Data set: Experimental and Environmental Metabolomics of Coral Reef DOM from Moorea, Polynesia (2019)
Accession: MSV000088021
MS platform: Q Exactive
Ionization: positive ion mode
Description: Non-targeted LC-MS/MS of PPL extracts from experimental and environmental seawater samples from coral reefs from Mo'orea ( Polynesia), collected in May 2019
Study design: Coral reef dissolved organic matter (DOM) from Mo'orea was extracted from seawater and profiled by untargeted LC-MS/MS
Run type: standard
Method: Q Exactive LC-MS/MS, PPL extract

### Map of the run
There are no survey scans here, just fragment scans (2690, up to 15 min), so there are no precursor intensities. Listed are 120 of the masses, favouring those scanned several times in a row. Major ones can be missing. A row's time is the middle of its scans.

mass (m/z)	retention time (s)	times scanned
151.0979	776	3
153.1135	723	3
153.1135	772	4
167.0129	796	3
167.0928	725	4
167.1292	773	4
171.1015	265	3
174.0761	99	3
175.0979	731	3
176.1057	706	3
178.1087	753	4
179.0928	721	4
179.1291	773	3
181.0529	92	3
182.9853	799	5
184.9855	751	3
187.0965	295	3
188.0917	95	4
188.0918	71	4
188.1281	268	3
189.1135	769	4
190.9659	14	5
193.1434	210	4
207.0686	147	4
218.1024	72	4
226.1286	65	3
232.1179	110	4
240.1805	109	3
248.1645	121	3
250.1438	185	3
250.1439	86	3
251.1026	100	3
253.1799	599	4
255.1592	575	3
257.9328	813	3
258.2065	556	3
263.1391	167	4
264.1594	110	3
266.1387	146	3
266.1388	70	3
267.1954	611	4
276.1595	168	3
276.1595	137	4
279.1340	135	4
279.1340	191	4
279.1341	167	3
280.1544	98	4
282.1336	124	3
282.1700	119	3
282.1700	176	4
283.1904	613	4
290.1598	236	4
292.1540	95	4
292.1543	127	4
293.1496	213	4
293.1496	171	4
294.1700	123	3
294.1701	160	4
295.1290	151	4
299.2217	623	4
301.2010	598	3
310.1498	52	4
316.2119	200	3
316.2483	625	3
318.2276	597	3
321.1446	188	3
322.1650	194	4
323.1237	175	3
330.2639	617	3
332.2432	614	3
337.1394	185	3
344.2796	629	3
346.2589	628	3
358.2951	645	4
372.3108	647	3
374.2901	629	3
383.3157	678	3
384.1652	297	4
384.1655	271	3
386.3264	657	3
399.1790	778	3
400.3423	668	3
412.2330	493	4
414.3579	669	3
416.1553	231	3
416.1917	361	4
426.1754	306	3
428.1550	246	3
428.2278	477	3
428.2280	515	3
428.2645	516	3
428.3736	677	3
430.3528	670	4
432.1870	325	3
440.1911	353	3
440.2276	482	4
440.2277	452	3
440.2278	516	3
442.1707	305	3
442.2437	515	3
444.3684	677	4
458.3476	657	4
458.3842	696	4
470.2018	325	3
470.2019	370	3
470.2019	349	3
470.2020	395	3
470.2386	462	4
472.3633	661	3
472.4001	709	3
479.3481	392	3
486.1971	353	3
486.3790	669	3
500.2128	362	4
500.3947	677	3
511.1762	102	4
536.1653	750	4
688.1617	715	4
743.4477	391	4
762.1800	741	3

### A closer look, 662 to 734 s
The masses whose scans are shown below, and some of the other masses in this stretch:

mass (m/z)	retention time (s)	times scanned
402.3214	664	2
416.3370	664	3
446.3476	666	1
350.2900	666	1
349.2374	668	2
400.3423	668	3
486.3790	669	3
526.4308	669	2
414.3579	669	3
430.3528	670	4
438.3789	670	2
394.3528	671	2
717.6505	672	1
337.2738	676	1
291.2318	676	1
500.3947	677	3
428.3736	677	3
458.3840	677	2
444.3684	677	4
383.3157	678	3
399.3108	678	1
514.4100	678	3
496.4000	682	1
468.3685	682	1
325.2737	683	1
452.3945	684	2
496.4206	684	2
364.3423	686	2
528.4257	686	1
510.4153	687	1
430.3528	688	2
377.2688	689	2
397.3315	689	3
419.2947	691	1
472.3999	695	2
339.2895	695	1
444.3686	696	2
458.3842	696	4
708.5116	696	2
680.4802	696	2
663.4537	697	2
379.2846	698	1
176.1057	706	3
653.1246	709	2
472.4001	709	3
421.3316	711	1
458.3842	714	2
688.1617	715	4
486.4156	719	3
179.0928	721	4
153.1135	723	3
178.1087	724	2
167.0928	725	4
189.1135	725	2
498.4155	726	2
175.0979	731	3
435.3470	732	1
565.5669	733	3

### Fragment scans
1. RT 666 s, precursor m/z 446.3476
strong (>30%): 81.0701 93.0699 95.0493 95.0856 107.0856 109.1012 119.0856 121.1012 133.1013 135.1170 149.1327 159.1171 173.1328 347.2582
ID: Ion C24H48NO6+, likely [M+NH4]+ of C24H44O6; structure open. Estimated probability 0.98.
Peak assignments: 347.2582 C22H35O3+ | 173.1328 C13H17+ | 159.1171 C12H15+ | 149.1327 C11H17+ | 135.1170 C10H15+ | 133.1013 C10H13+ | 121.1012 C9H13+ | 119.0856 C9H11+ | 109.1012 C8H13+ | 107.0856 C8H11+ | 95.0856 C7H11+ | 95.0493 C6H7O+ | 93.0699 C7H9+ | 81.0701 C6H9+

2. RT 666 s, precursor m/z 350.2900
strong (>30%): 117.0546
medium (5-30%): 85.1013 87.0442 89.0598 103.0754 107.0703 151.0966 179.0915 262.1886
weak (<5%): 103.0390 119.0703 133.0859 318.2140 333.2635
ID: Ion C18H40NO5+, likely [M+NH4]+ of C18H36O5; structure open. Estimated probability 0.94. Likely class: Carboxylic acids and derivatives.
Ranked candidates for C18H36O5 [M+NH4]+: 8% CCCCCCCCCCCOCCOCCOCC(=O)OC (in silico) | 4% CCCCCCCCCCCOCCOCCOCCOC=O (in silico) | 88% none of these
Peak assignments: 179.0915 C7H15O5+ (C11H25N lost) | 151.0966 C6H15O4+ (C12H25NO lost) | 117.0546 C5H9O3+ | 107.0703 C4H11O3+ | 103.0754 C5H11O2+ | 87.0442 C4H7O2+ | 85.1013 C6H13+

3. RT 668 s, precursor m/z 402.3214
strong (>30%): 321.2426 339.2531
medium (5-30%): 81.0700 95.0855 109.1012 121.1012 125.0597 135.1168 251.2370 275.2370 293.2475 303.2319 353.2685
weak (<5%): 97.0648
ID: Composition C22H44NO5+; not identified further. Estimated probability 1.00.
Peak assignments: 353.2685 C21H37O4+ | 339.2531 C20H35O4+ | 321.2426 C20H33O3+ | 303.2319 C20H31O2+ | 293.2475 C19H33O2+ | 275.2370 C19H31O+ | 251.2370 C17H31O+ (C5H13NO4 lost) | 135.1168 C10H15+ | 125.0597 C7H9O2+ | 121.1012 C9H13+ | 109.1012 C8H13+ | 97.0648 C6H9O+ | 95.0855 C7H11+ | 81.0700 C6H9+

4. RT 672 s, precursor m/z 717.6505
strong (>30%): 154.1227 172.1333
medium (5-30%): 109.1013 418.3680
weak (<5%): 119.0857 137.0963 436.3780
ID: Precursor ion composition C45H85N2O4+; no structure assigned.
Peak assignments: 418.3680 C27H48NO2+ | 172.1333 C9H18NO2+ | 154.1227 C9H16NO+ | 109.1013 C8H13+

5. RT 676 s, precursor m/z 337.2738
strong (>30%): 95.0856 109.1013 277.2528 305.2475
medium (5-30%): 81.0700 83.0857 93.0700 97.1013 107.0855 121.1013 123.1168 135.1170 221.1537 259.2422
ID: Composition C21H37O3+; not identified further. Estimated probability 1.00.
Peak assignments: 305.2475 C20H33O2+ (CH4O lost) | 277.2528 C19H33O+ (C2H4O2 lost) | 259.2422 C19H31+ (C2H6O3 lost) | 221.1537 C14H21O2+ (C7H16O lost) | 135.1170 C10H15+ | 123.1168 C9H15+ | 121.1013 C9H13+ | 109.1013 C8H13+ | 107.0855 C8H11+ | 97.1013 C7H13+ | 95.0856 C7H11+ | 93.0700 C7H9+ | 83.0857 C6H11+ | 81.0700 C6H9+

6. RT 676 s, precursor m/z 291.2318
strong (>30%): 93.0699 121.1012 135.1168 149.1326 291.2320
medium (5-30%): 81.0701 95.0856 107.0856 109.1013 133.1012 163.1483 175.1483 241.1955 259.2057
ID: Composition C19H31O2+; not identified further. Estimated probability 1.00.
Peak assignments: 291.2320 precursor | 259.2057 C18H27O+ (CH4O lost) | 241.1955 C18H25+ | 175.1483 C13H19+ (C6H12O2 lost) | 163.1483 C12H19+ (C7H12O2 lost) | 149.1326 C11H17+ (C8H14O2 lost) | 135.1168 C10H15+ (C9H16O2 lost) | 133.1012 C10H13+ (C9H18O2 lost) | 121.1012 C9H13+ (C10H18O2 lost) | 109.1013 C8H13+ (C11H18O2 lost) | 107.0856 C8H11+ (C11H20O2 lost) | 95.0856 C7H11+ (C12H20O2 lost) | 93.0699 C7H9+ (C12H22O2 lost) | 81.0701 C6H9+

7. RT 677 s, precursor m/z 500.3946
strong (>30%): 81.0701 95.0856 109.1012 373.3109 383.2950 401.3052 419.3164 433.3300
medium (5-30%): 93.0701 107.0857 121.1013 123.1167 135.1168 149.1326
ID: Ion C28H54NO6+, likely [M+NH4]+ of C28H50O6; structure open. Estimated probability 1.00.
Peak assignments: 419.3164 C26H43O4+ | 401.3052 C26H41O3+ | 383.2950 C26H39O2+ | 373.3109 C25H41O2+ | 149.1326 C11H17+ | 135.1168 C10H15+ | 123.1167 C9H15+ | 121.1013 C9H13+ | 109.1012 C8H13+ | 107.0857 C8H11+ | 95.0856 C7H11+ | 93.0701 C7H9+ | 81.0701 C6H9+

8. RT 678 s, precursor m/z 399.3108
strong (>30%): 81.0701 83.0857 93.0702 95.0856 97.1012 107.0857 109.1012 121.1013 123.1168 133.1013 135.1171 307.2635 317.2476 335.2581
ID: Ion C23H43O5+, likely [M+H]+ of C23H42O5; structure open. Estimated probability 0.79.
Peak assignments: 335.2581 C21H35O3+ | 317.2476 C21H33O2+ | 307.2635 C20H35O2+ (C3H8O3 lost) | 135.1171 C10H15+ | 133.1013 C10H13+ | 123.1168 C9H15+ | 121.1013 C9H13+ | 109.1012 C8H13+ | 107.0857 C8H11+ | 97.1012 C7H13+ | 95.0856 C7H11+ | 93.0702 C7H9+ | 83.0857 C6H11+ | 81.0701 C6H9+

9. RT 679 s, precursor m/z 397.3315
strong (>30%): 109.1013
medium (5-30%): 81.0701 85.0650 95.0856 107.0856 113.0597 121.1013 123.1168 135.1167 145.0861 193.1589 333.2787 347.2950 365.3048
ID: Composition C24H45O4+; not identified further. Estimated probability 0.99.
Peak assignments: 365.3048 C23H41O3+ (CH4O lost) | 347.2950 C23H39O2+ | 333.2787 C22H37O2+ | 193.1589 C13H21O+ | 145.0861 C7H13O3+ | 135.1167 C10H15+ | 123.1168 C9H15+ | 121.1013 C9H13+ | 113.0597 C6H9O2+ | 109.1013 C8H13+ | 107.0856 C8H11+ | 95.0856 C7H11+ | 85.0650 C5H9O+ | 81.0701 C6H9+

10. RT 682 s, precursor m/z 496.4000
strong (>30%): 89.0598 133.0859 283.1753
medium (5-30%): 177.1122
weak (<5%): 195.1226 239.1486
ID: Composition C29H54NO5+; not identified further. This ion alone may not settle the call. Estimated probability 0.90.
Peak assignments: 195.1226 C8H19O5+

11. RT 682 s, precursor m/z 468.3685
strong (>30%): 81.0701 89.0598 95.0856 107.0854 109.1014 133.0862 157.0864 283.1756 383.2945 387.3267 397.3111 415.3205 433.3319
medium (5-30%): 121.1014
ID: Ion C27H50NO5+, likely [M+NH4]+ of C27H46O5; structure open. Estimated probability 0.98.
Peak assignments: 433.3319 C27H45O4+ (H2O + NH3 lost) | 415.3205 C27H43O3+ (2 H2O + NH3 lost) | 397.3111 C27H41O2+ | 387.3267 C26H43O2+ | 383.2945 C26H39O2+ | 157.0864 C8H13O3+ | 121.1014 C9H13+ | 109.1014 C8H13+ | 107.0854 C8H11+ | 95.0856 C7H11+ | 81.0701 C6H9+

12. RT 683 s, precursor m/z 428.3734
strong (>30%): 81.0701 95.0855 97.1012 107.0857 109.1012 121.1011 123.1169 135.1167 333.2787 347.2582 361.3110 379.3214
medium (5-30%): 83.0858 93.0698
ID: Ion C25H50NO4+, likely [M+NH4]+ of C25H46O4; structure open. Estimated probability 0.97.
Peak assignments: 379.3214 C24H43O3+ | 361.3110 C24H41O2+ | 333.2787 C22H37O2+ | 135.1167 C10H15+ | 123.1169 C9H15+ | 121.1011 C9H13+ | 109.1012 C8H13+ | 107.0857 C8H11+ | 97.1012 C7H13+ | 95.0855 C7H11+ | 93.0698 C7H9+ | 83.0858 C6H11+ | 81.0701 C6H9+

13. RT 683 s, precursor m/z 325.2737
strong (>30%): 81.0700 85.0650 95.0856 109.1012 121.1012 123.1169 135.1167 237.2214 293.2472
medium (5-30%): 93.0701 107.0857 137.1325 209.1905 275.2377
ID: Ion C20H37O3+, likely [M+H]+ of C20H36O3; structure open. Estimated probability 0.76.
Peak assignments: 293.2472 C19H33O2+ (CH4O lost) | 275.2377 C19H31O+ | 237.2214 C16H29O+ (C4H8O2 lost) | 209.1905 C14H25O+ (C6H12O2 lost) | 137.1325 C10H17+ (C10H20O3 lost) | 135.1167 C10H15+ (C10H22O3 lost) | 123.1169 C9H15+ | 121.1012 C9H13+ | 109.1012 C8H13+ | 107.0857 C8H11+ | 95.0856 C7H11+ | 93.0701 C7H9+ | 85.0650 C5H9O+ | 81.0700 C6H9+

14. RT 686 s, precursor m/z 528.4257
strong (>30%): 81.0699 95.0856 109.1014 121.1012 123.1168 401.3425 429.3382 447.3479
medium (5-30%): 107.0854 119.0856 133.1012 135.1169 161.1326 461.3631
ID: Ion C30H58NO6+, likely [M+NH4]+ of C30H54O6; structure open. Estimated probability 0.97.
Peak assignments: 461.3631 C29H49O4+ | 447.3479 C28H47O4+ | 401.3425 C27H45O2+ | 161.1326 C12H17+ | 135.1169 C10H15+ | 133.1012 C10H13+ | 123.1168 C9H15+ | 121.1012 C9H13+ | 119.0856 C9H11+ | 109.1014 C8H13+ | 107.0854 C8H11+ | 95.0856 C7H11+ | 81.0699 C6H9+

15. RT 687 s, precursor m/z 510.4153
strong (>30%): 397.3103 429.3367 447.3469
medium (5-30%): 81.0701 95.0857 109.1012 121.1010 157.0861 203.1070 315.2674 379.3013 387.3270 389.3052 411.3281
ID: Ion C30H56NO5+, likely [M+NH4]+ of C30H52O5; structure open. Estimated probability 0.91.
Peak assignments: 447.3469 C28H47O4+ | 429.3367 C28H45O3+ | 397.3103 C27H41O2+ | 203.1070 C13H15O2+ | 157.0861 C8H13O3+ | 121.1010 C9H13+ | 109.1012 C8H13+ | 95.0857 C7H11+ | 81.0701 C6H9+

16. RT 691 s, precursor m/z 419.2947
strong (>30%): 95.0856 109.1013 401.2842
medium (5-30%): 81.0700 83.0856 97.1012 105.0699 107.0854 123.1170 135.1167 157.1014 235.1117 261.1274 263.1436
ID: Composition C29H39O2+; not identified further. Estimated probability 0.91.
Peak assignments: 401.2842 C29H37O+ (H2O lost) | 263.1436 C19H19O+ (C10H20O lost) | 261.1274 C19H17O+ (C10H22O lost) | 235.1117 C17H15O+ (C12H24O lost) | 157.1014 C12H13+ | 135.1167 C10H15+ | 123.1170 C9H15+ | 109.1013 C8H13+ | 107.0854 C8H11+ | 105.0699 C8H9+ | 97.1012 C7H13+ | 95.0856 C7H11+ | 83.0856 C6H11+ | 81.0700 C6H9+

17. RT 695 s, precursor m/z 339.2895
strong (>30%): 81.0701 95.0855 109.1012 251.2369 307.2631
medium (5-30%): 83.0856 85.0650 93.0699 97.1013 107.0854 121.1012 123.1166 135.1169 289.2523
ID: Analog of FA 16:1 methyl ester; mass difference +70.0419, +C4H6O. So [M+H]+ of C21H38O3. The scaffold is a hypothesis.
Peak assignments: 307.2631 C20H35O2+ (CH4O lost) | 289.2523 C20H33O+ | 135.1169 C10H15+ | 123.1166 C9H15+ | 121.1012 C9H13+ | 109.1012 C8H13+ | 107.0854 C8H11+ | 97.1013 C7H13+ | 95.0855 C7H11+ | 93.0699 C7H9+ | 83.0856 C6H11+ | 81.0701 C6H9+

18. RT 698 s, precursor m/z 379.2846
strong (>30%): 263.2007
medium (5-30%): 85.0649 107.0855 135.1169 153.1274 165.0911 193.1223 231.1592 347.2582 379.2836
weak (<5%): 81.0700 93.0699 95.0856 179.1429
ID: Composition C23H39O4+; not identified further. Estimated probability 0.94.
Peak assignments: 379.2836 precursor | 347.2582 C22H35O3+ (CH4O lost) | 263.2007 C17H27O2+ (C6H12O2 lost) | 231.1592 C12H23O4+ (C11H16 lost) | 193.1223 C12H17O2+ (C11H22O2 lost) | 165.0911 C10H13O2+ | 153.1274 C10H17O+ | 135.1169 C10H15+ | 107.0855 C8H11+ | 95.0856 C7H11+ | 93.0699 C7H9+ | 85.0649 C5H9O+ | 81.0700 C6H9+

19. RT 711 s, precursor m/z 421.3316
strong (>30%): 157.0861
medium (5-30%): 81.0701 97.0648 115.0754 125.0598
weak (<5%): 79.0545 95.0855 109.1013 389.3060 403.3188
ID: Composition C26H45O4+; not identified further. Estimated probability 0.95.
Peak assignments: 157.0861 C8H13O3+ | 125.0598 C7H9O2+ | 115.0754 C6H11O2+ | 97.0648 C6H9O+ | 81.0701 C6H9+ | 79.0545 C6H7+

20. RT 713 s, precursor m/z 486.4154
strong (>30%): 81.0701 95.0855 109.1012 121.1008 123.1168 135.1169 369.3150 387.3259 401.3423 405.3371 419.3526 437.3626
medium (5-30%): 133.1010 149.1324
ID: Composition C28H56NO5+; not identified further. Estimated probability 1.00.
Peak assignments: 437.3626 C27H49O4+ | 419.3526 C27H47O3+ | 405.3371 C26H45O3+ | 401.3423 C27H45O2+ | 387.3259 C26H43O2+ | 369.3150 C26H41O+ | 149.1324 C11H17+ | 135.1169 C10H15+ | 133.1010 C10H13+ | 123.1168 C9H15+ | 121.1008 C9H13+ | 109.1012 C8H13+ | 95.0855 C7H11+ | 81.0701 C6H9+

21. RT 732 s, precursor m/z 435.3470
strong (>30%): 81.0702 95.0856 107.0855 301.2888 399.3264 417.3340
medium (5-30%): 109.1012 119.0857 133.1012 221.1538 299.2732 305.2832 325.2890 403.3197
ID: Composition C27H47O4+; not identified further. Estimated probability 1.00.
Peak assignments: 403.3197 C26H43O3+ (CH4O lost) | 399.3264 C27H43O2+ (2 H2O lost) | 325.2890 C24H37+ | 305.2832 C21H37O+ (C6H10O3 lost) | 301.2888 C22H37+ (C5H10O4 lost) | 299.2732 C22H35+ (C5H12O4 lost) | 221.1538 C14H21O2+ | 133.1012 C10H13+ | 119.0857 C9H11+ | 109.1012 C8H13+ | 107.0855 C8H11+ | 95.0856 C7H11+ | 81.0702 C6H9+

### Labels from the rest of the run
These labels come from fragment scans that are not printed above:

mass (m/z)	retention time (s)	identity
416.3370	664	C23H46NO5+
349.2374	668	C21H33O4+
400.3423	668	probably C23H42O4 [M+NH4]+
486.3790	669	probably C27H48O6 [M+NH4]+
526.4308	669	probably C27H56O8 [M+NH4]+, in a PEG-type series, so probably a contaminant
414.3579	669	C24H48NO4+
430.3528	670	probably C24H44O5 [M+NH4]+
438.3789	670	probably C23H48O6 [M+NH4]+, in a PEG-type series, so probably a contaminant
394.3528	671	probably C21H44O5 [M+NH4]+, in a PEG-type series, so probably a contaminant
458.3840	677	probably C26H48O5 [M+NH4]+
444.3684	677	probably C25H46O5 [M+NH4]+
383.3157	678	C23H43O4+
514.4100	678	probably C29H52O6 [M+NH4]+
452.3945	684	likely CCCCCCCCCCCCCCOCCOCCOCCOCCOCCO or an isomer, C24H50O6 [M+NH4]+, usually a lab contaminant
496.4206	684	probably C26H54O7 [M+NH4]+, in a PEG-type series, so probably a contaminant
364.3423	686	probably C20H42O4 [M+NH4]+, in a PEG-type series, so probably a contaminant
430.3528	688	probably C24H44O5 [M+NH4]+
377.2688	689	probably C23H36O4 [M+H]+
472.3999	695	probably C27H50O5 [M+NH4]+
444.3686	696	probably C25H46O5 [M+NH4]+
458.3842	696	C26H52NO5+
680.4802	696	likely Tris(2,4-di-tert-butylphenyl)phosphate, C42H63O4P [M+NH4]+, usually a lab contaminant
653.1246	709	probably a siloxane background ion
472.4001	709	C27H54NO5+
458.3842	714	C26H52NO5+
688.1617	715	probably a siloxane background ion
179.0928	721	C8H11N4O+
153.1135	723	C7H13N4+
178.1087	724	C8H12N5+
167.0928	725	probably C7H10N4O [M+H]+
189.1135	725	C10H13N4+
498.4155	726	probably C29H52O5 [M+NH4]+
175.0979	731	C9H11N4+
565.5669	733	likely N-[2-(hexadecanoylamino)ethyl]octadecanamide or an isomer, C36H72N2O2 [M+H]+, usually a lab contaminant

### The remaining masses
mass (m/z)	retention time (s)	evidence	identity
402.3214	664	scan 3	C22H44NO5+
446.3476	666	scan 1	probably C24H44O6 [M+NH4]+
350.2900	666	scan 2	probably C18H36O5 [M+NH4]+
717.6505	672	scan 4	C45H85N2O4+
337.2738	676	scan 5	C21H37O3+
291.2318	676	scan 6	C19H31O2+
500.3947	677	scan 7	probably C28H50O6 [M+NH4]+
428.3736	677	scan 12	probably C25H46O4 [M+NH4]+
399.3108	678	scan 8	probably C23H42O5 [M+H]+
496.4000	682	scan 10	probably C29H54NO5+
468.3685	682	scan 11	probably C27H46O5 [M+NH4]+
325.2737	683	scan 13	probably C20H36O3 [M+H]+
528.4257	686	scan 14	probably C30H54O6 [M+NH4]+
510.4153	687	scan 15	probably C30H52O5 [M+NH4]+
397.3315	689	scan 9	C24H45O4+
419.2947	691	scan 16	C29H39O2+
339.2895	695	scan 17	probably C21H38O3 [M+H]+
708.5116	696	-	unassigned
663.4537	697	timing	probably [M+H]+ of the molecule that gives 680.4802 (likely Tris(2,4-di-tert-butylphenyl)phosphate), usually a lab contaminant
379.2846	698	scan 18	C23H39O4+
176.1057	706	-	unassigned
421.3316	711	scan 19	C26H45O4+
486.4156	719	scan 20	C28H56NO5+
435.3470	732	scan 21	C27H47O4+

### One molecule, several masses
- At 696 s, 2 masses probably come from one molecule, likely Tris(2,4-di-tert-butylphenyl)phosphate (C42H63O4P), usually a lab contaminant: 680.4802 [M+NH4]+ and 663.4537 [M+H]+.